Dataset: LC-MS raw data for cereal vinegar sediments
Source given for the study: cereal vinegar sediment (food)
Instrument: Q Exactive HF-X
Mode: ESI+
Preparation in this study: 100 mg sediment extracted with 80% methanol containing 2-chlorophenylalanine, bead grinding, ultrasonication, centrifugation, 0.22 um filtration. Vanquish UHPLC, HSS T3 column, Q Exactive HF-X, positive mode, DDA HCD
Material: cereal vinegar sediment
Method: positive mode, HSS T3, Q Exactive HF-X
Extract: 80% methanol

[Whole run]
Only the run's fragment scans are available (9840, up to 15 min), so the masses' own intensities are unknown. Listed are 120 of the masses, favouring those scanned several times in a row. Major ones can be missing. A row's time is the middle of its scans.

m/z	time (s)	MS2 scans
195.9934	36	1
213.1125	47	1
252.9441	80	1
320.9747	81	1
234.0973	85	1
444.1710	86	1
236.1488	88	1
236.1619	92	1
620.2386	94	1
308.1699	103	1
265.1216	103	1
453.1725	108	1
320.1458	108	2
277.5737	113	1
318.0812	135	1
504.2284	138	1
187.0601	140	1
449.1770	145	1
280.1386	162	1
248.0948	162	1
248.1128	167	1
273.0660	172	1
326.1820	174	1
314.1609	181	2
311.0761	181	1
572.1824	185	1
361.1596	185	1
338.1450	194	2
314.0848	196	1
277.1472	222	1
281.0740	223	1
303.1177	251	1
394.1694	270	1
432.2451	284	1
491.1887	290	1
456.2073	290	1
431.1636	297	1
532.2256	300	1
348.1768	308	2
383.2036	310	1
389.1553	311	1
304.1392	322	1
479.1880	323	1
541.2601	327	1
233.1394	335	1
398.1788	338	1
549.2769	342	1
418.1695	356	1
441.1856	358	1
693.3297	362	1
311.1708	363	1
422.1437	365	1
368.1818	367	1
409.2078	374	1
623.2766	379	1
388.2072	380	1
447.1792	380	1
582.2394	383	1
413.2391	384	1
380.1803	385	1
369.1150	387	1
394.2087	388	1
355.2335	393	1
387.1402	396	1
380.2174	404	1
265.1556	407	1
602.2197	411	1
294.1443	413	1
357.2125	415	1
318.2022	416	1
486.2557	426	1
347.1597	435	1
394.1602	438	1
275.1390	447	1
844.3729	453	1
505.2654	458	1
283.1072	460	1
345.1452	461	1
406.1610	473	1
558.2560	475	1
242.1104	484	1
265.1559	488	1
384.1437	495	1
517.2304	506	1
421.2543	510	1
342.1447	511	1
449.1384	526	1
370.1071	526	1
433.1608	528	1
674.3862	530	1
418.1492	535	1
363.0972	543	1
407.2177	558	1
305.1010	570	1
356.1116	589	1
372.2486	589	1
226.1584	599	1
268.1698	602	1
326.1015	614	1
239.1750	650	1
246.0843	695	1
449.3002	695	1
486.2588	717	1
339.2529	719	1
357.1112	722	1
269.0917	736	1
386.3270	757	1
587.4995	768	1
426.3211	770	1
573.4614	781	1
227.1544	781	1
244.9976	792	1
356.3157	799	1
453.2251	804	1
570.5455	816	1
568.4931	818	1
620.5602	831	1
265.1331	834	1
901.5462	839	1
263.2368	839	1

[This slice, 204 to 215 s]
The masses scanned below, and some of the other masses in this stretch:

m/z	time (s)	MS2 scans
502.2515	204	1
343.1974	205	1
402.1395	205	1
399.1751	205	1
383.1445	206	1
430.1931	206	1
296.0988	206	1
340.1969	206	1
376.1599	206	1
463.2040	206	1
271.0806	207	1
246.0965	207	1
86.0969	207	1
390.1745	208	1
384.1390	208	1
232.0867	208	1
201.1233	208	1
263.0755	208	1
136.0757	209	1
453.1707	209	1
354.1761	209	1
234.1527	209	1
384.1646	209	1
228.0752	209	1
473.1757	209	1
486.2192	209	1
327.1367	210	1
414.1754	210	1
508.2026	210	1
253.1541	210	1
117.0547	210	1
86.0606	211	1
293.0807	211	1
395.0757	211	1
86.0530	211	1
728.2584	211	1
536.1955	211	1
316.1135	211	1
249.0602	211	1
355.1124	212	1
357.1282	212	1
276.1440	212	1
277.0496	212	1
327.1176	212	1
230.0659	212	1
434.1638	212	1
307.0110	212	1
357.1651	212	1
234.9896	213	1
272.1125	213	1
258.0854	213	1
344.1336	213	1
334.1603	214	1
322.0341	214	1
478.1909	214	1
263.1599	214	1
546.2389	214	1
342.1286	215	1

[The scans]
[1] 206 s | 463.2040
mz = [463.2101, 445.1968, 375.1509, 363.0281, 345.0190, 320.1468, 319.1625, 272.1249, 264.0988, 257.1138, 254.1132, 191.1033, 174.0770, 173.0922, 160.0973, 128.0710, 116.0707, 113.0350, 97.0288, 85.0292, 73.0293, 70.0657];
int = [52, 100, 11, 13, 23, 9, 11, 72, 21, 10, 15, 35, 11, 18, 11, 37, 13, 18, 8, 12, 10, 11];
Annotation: Precursor loses H2O to 445.1968. By mass alone: 174.0770 C7H12NO4+, 160.0973 C7H14NO3+, 128.0710 C6H10NO2+, 116.0707 C5H10NO2+, 113.0350 C4H5N2O2+, 97.0288 C5H5O2+, 85.0292 C4H5O2+, 70.0657 C4H8N+. No formula scored well. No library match.

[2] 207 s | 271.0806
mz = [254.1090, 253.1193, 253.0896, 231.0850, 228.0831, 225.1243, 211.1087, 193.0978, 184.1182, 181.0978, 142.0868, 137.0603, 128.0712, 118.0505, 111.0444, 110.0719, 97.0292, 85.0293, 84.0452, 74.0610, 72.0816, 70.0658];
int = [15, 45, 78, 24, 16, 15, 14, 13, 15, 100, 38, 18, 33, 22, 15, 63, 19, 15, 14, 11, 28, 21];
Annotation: By mass alone: 137.0603 C8H9O2+, 128.0712 C6H10NO2+, 118.0505 C4H8NO3+, 111.0444 C6H7O2+, 110.0719 C5H8N3+, 97.0292 C5H5O2+, 85.0293 C4H5O2+, 84.0452 C4H6NO+, 70.0658 C4H8N+. No formula scored well. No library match.

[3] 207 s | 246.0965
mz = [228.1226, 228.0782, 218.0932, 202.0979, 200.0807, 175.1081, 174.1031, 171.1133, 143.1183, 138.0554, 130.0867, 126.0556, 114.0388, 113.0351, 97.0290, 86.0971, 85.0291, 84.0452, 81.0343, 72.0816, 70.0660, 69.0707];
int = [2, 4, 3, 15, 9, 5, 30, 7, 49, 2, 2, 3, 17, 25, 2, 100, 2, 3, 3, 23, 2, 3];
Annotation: By mass alone: 113.0351 C4H5N2O2+, 86.0971 C5H12N+, 72.0816 C4H10N+. No formula scored well. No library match.

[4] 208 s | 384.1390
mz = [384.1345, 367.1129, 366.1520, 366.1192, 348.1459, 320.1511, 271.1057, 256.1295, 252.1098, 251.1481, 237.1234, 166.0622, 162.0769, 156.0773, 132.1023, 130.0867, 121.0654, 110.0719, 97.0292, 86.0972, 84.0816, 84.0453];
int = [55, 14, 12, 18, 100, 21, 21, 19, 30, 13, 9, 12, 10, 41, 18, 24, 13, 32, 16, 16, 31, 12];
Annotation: By mass alone: 162.0769 C6H12NO4+, 156.0773 C6H10N3O2+, 132.1023 C6H14NO2+, 130.0867 C6H12NO2+, 121.0654 C8H9O+, 110.0719 C5H8N3+, 97.0292 C5H5O2+, 86.0972 C5H12N+, 84.0816 C5H10N+, 84.0453 C4H6NO+. No formula scored well. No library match.

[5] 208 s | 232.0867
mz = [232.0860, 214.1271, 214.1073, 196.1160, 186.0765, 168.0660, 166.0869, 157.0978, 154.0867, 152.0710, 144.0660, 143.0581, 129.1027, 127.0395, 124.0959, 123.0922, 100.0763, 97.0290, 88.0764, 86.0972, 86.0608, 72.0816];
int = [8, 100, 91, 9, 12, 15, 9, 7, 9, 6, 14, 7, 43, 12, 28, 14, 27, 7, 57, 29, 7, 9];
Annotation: By mass alone: 157.0978 C7H13N2O2+, 154.0867 C8H12NO2+, 152.0710 C8H10NO2+, 129.1027 C6H13N2O+, 123.0922 C7H11N2+, 100.0763 C5H10NO+, 97.0290 C5H5O2+, 88.0764 C4H10NO+, 86.0972 C5H12N+, 86.0608 C4H8NO+, 72.0816 C4H10N+. No formula scored well. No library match.

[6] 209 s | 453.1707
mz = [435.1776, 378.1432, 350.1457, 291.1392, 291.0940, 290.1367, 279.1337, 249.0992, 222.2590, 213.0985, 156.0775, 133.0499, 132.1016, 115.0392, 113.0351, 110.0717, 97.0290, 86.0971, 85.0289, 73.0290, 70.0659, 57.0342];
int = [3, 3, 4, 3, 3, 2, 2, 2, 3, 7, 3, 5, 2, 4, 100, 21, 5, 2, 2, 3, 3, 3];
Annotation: Tentative composition C17H29N2O12+. This ion alone may not settle the call.
Peaks:
- 213.0985 = C7H17O7+
- 133.0499 = C5H9O4+
- 113.0351 = C4H5N2O2+
- 97.0290 = C5H5O2+

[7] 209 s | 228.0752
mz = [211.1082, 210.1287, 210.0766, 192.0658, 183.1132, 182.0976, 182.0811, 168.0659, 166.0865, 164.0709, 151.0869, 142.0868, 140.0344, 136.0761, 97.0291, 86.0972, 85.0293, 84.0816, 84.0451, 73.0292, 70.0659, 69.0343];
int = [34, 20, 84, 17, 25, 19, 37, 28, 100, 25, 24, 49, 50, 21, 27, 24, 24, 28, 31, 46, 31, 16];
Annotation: By mass alone: 168.0659 C8H10NO3+, 151.0869 C8H11N2O+, 136.0761 C8H10NO+, 97.0291 C5H5O2+, 85.0293 C4H5O2+, 84.0451 C4H6NO+, 73.0292 C3H5O2+, 70.0659 C4H8N+, 69.0343 C4H5O+. No formula scored well. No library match.

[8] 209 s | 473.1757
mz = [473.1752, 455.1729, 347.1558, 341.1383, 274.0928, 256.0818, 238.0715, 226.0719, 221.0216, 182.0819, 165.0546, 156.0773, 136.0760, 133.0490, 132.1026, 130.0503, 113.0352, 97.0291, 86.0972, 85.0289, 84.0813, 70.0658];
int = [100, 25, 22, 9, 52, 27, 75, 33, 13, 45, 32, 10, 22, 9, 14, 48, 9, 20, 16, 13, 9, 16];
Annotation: By mass alone: 156.0773 C6H10N3O2+, 136.0760 C8H10NO+, 132.1026 C6H14NO2+, 130.0503 C5H8NO3+, 113.0352 C4H5N2O2+, 97.0291 C5H5O2+, 86.0972 C5H12N+, 85.0289 C4H5O2+, 84.0813 C5H10N+, 70.0658 C4H8N+. No formula scored well. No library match.

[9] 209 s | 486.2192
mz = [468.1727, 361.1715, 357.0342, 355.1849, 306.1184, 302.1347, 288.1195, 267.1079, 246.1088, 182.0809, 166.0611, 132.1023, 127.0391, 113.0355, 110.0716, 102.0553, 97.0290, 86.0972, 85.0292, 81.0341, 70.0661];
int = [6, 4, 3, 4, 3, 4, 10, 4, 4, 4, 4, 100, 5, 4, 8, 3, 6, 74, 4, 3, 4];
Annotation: By mass alone: 132.1023 C6H14NO2+, 110.0716 C5H8N3+, 97.0290 C5H5O2+, 86.0972 C5H12N+. Formula candidates: C20H32N5O9+ 0.10. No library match.

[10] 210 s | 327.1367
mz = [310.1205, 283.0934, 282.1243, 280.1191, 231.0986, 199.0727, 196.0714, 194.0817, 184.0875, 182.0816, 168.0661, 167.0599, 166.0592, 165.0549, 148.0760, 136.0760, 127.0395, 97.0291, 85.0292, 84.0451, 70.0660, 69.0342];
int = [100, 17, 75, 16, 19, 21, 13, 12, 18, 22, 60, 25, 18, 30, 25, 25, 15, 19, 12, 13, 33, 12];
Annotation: By mass alone: 168.0661 C8H10NO3+, 136.0760 C8H10NO+, 127.0395 C6H7O3+, 97.0291 C5H5O2+, 85.0292 C4H5O2+, 84.0451 C4H6NO+, 70.0660 C4H8N+, 69.0342 C4H5O+. No formula scored well. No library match.

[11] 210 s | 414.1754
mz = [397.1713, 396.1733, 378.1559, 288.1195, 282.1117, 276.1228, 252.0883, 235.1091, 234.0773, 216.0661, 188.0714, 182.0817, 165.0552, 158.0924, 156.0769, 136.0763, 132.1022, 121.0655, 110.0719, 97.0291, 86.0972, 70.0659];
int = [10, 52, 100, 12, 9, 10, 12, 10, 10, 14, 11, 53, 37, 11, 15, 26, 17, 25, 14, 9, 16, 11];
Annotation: Likely formula C19H27NO9 ([M+H]+, ion C19H28NO9+).
Peaks:
- 378.1559 = C19H24NO7+ (2 H2O lost)
- 252.0883 = C12H14NO5+ (C7H14O4 lost)
- 234.0773 = C12H12NO4+ (C7H16O5 lost)
- 216.0661 = C12H10NO3+
- 188.0714 = C11H10NO2+
- 182.0817 = C9H12NO3+
- 165.0552 = C9H9O3+
- 136.0763 = C8H10NO+
- 132.1022 = C6H14NO2+
- 121.0655 = C8H9O+
- 97.0291 = C5H5O2+
- 86.0972 = C5H12N+
- 70.0659 = C4H8N+

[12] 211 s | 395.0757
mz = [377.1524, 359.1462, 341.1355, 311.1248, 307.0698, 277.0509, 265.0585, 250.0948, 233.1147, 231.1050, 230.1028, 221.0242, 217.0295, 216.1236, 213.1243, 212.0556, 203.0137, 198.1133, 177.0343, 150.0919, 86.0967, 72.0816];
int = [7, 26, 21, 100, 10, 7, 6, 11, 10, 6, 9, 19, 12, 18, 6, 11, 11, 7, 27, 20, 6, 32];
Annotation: By mass alone: 150.0919 C9H12NO+, 86.0967 C5H12N+, 72.0816 C4H10N+. No formula scored well. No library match.

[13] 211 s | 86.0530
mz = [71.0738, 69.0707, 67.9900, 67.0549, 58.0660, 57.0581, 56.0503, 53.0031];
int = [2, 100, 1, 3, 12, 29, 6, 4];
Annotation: No formula scored well. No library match.

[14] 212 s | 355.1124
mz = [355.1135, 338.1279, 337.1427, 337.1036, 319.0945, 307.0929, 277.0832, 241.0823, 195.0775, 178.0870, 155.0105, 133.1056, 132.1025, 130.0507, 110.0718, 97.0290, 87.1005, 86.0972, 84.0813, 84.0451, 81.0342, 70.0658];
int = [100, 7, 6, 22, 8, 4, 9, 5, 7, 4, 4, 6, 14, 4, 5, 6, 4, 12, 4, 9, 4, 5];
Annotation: Precursor loses H2O to 337.1036. Formula candidates: C15H19N2O8+ 0.54. If right, neutral C15H18N2O8, [M+H]+. Under C15H19N2O8+: assigned ions: 337.1036 C15H17N2O7+, 319.0945 C15H15N2O6+, 307.0929 C14H15N2O6+, 277.0832 C13H13N2O5+, 241.0823 C10H13N2O5+, 195.0775 C9H11N2O3+, 178.0870 C10H12NO2+, 132.1025 C6H14NO2+, 130.0507 C5H8NO3+, 97.0290 C5H5O2+, 86.0972 C5H12N+, 84.0813 C5H10N+, 84.0451 C4H6NO+, 81.0342 C5H5O+, 70.0658 C4H8N+. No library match.

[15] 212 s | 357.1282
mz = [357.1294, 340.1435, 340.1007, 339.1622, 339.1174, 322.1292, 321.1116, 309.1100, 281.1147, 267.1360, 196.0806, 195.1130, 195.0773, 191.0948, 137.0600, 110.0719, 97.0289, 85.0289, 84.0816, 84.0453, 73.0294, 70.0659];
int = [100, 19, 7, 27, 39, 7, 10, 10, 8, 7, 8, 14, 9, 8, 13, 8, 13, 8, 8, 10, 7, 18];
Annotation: Precursor loses C6H10O5 to 195.0773. By mass alone: 110.0719 C5H8N3+, 97.0289 C5H5O2+, 85.0289 C4H5O2+, 84.0816 C5H10N+, 84.0453 C4H6NO+, 70.0659 C4H8N+. No formula scored well. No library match.

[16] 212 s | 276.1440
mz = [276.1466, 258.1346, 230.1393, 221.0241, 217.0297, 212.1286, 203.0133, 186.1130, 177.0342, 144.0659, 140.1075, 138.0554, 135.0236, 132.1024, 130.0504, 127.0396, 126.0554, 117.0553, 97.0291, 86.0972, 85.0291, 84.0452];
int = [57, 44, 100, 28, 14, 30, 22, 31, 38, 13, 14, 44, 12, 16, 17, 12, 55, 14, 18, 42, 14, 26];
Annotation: [M+H-H2O]+ of C12H23NO7; a weak lead is CC(C)CC(NC(C=O)C(O)C(O)C(O)CO)C(=O)O or something close to it.
Peaks:
- 276.1466 = C12H22NO6+ precursor
- 258.1346 = C12H20NO5+ (H2O lost)
- 230.1393 = C11H20NO4+ (CH2O2 lost)
- 212.1286 = C11H18NO3+ (CH2O2 + H2O lost)
- 186.1130 = C9H16NO3+ (C3H6O3 lost)
- 144.0659 = C6H10NO3+ (C6H12O3 lost)
- 140.1075 = C8H14NO+ (C4H8O5 lost)
- 138.0554 = C7H8NO2+
- 132.1024 = C6H14NO2+ (C6H8O4 lost)
- 130.0504 = C5H8NO3+ (C7H14O3 lost)
- 127.0396 = C6H7O3+ (C6H15NO3 lost)
- 126.0554 = C6H8NO2+ (C6H14O4 lost)
- 117.0553 = C5H9O3+ (C7H13NO3 lost)
- 97.0291 = C5H5O2+ (C7H17NO4 lost)
- 86.0972 = C5H12N+ (C7H10O6 lost)
- 85.0291 = C4H5O2+ (C8H17NO4 lost)
- 84.0452 = C4H6NO+ (C8H16O5 lost)
Chance of each structure for C12H23NO7 [M+H-H2O]+:
- CC(C)CC(NC(C=O)C(O)C(O)C(O)CO)C(=O)O (0.22)
- other (0.78)

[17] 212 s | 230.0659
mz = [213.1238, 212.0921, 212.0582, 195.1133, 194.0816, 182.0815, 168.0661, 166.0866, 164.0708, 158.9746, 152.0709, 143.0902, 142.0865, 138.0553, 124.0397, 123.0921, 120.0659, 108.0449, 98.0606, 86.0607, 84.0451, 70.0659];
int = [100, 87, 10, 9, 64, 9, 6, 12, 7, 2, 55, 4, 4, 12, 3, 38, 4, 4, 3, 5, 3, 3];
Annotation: Tentative composition C9H12NO6+. This spectrum alone may not be enough to confirm it.

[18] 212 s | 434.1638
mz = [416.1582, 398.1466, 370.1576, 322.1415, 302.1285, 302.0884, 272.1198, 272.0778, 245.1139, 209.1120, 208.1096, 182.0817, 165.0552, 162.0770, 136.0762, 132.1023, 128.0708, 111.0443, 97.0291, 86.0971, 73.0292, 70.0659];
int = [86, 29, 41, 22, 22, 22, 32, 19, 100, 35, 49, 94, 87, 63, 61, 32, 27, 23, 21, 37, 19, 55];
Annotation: By mass alone: 162.0770 C6H12NO4+, 136.0762 C8H10NO+, 132.1023 C6H14NO2+, 128.0708 C6H10NO2+, 111.0443 C6H7O2+, 97.0291 C5H5O2+, 86.0971 C5H12N+, 73.0292 C3H5O2+, 70.0659 C4H8N+. No formula scored well. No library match.

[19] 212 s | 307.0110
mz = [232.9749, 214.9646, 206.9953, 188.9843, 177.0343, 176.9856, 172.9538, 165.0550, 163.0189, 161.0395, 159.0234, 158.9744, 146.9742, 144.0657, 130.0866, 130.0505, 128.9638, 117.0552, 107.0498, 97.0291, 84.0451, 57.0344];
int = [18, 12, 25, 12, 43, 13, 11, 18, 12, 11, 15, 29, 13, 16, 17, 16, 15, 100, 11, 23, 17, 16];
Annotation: By mass alone: 117.0552 C5H9O3+, 107.0498 C7H7O+, 97.0291 C5H5O2+, 84.0451 C4H6NO+. No formula scored well. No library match.

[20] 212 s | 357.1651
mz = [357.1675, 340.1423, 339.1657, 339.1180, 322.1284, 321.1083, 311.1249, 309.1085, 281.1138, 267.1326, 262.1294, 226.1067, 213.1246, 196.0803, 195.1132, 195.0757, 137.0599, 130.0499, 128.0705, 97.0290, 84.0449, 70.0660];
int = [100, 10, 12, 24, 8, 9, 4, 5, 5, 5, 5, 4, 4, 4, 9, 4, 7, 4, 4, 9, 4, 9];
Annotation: Tentative composition C16H25N2O7+. This scan alone may not settle the call.
Peaks:
- 357.1675 = C16H25N2O7+ precursor
- 311.1249 = C14H19N2O6+ (C2H6O lost)
- 309.1085 = C14H17N2O6+
- 281.1138 = C13H17N2O5+ (C3H8O2 lost)
- 262.1294 = C11H20NO6+ (C5H5NO lost)
- 213.1246 = C10H17N2O3+ (C6H8O4 lost)
- 195.1132 = C10H15N2O2+ (C6H10O5 lost)
- 137.0599 = C8H9O2+
- 130.0499 = C5H8NO3+
- 128.0705 = C6H10NO2+
- 97.0290 = C5H5O2+
- 84.0449 = C4H6NO+
- 70.0660 = C4H8N+

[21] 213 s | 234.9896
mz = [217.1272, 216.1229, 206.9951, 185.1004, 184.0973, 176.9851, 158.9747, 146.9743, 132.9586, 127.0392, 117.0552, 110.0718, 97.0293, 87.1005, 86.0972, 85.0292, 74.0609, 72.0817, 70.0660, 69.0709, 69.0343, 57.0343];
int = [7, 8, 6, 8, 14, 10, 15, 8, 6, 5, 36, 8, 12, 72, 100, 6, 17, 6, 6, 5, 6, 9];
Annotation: By mass alone: 127.0392 C6H7O3+, 97.0293 C5H5O2+, 85.0292 C4H5O2+, 69.0343 C4H5O+. No formula scored well. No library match.

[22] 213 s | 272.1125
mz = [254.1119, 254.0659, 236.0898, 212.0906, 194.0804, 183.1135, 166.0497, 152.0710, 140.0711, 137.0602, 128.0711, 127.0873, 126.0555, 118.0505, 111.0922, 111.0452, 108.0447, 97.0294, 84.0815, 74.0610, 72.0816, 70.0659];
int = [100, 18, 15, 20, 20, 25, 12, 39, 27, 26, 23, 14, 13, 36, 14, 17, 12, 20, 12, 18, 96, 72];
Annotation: Precursor loses C5H8O4 to 140.0711, C6H10O4 to 126.0555. By mass alone: 152.0710 C8H10NO2+, 140.0711 C7H10NO2+, 128.0711 C6H10NO2+, 127.0873 C6H11N2O+, 126.0555 C6H8NO2+, 118.0505 C4H8NO3+, 111.0922 C6H11N2+, 108.0447 C6H6NO+, 97.0294 C5H5O2+, 84.0815 C5H10N+, 72.0816 C4H10N+, 70.0659 C4H8N+. No formula scored well. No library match.

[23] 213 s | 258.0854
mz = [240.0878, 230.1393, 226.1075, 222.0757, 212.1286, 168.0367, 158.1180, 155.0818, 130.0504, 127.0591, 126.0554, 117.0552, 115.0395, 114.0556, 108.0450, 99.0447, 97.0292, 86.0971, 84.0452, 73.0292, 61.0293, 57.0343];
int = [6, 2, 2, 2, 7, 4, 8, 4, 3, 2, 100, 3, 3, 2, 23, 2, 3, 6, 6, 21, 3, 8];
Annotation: By mass alone: 126.0554 C6H8NO2+, 108.0450 C6H6NO+, 84.0452 C4H6NO+, 73.0292 C3H5O2+. No formula scored well. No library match.

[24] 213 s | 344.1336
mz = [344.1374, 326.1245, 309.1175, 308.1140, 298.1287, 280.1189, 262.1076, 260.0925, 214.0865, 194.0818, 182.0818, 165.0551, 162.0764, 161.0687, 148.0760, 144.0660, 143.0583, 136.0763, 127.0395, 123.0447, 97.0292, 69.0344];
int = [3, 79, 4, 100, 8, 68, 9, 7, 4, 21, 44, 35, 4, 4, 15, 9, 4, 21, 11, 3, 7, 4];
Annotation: Likely formula C15H21NO8 ([M+H]+, ion C15H22NO8+).
Peaks:
- 344.1374 = C15H22NO8+ precursor
- 326.1245 = C15H20NO7+ (H2O lost)
- 308.1140 = C15H18NO6+ (2 H2O lost)
- 280.1189 = C14H18NO5+ (CH2O2 + H2O lost)
- 260.0925 = C14H14NO4+
- 194.0818 = C10H12NO3+ (C5H10O5 lost)
- 182.0818 = C9H12NO3+ (C6H10O5 lost)
- 165.0551 = C9H9O3+ (C6H13NO5 lost)
- 162.0764 = C6H12NO4+ (C9H10O4 lost)
- 148.0760 = C9H10NO+ (C6H12O7 lost)
- 144.0660 = C6H10NO3+
- 136.0763 = C8H10NO+
- 127.0395 = C6H7O3+
- 97.0292 = C5H5O2+
Chance of each structure for C15H21NO8 [M+H]+:
- N-(1-deoxy-fructopyranos-1-yl)-tyrosine betaine, O=C(O)C(Cc1ccc(O)cc1)NCC1(O)OCC(O)C(O)C1O (0.18)
- N-Fructosyl tyrosine, O=C(O)C(Cc1ccc(O)cc1)NCC1(O)OC(CO)C(O)C1O (0.17)
- O=C(O)C(Cc1ccc(O)cc1)NCC(=O)C(O)C(O)C(O)CO (0.03)
- other (0.62)

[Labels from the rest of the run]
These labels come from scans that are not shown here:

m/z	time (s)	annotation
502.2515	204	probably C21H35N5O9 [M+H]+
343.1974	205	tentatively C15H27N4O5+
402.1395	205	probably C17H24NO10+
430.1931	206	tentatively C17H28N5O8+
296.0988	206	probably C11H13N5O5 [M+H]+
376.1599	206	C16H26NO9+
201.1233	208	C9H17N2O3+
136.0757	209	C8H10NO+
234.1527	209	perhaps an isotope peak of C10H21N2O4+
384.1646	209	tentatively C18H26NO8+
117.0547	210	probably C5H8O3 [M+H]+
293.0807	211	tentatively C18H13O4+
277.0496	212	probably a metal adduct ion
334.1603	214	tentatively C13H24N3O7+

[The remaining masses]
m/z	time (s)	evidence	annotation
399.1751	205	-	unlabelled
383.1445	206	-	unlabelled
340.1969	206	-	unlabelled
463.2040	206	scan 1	unlabelled
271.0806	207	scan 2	unlabelled
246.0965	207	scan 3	unlabelled
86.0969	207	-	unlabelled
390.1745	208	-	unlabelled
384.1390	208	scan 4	unlabelled
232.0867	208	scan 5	unlabelled
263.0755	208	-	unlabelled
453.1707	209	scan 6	tentatively C17H29N2O12+
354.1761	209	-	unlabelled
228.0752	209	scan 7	unlabelled
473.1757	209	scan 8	unlabelled
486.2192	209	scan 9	unlabelled
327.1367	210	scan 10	unlabelled
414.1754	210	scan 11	probably C19H27NO9 [M+H]+
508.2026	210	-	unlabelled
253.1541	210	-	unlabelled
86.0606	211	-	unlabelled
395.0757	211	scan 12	unlabelled
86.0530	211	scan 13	unlabelled
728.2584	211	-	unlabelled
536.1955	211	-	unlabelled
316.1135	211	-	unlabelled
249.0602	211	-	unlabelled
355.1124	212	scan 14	unlabelled
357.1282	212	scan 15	unlabelled
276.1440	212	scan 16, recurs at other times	tentatively CC(C)CC(NC(C=O)C(O)C(O)C(O)CO)C(=O)O or an isomer, C12H23NO7 [M+H-H2O]+ (perhaps background, or a peak's tail)
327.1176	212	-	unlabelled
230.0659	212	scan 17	tentatively C9H12NO6+
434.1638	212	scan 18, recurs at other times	unlabelled (perhaps background, or a peak's tail)
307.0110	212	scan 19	unlabelled
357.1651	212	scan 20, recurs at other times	tentatively C16H25N2O7+ (perhaps background, or a peak's tail)
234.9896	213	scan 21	unlabelled
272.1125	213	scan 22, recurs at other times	unlabelled (perhaps background, or a peak's tail)
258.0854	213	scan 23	unlabelled
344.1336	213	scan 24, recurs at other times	probably C15H21NO8 [M+H]+ (perhaps background, or a peak's tail)
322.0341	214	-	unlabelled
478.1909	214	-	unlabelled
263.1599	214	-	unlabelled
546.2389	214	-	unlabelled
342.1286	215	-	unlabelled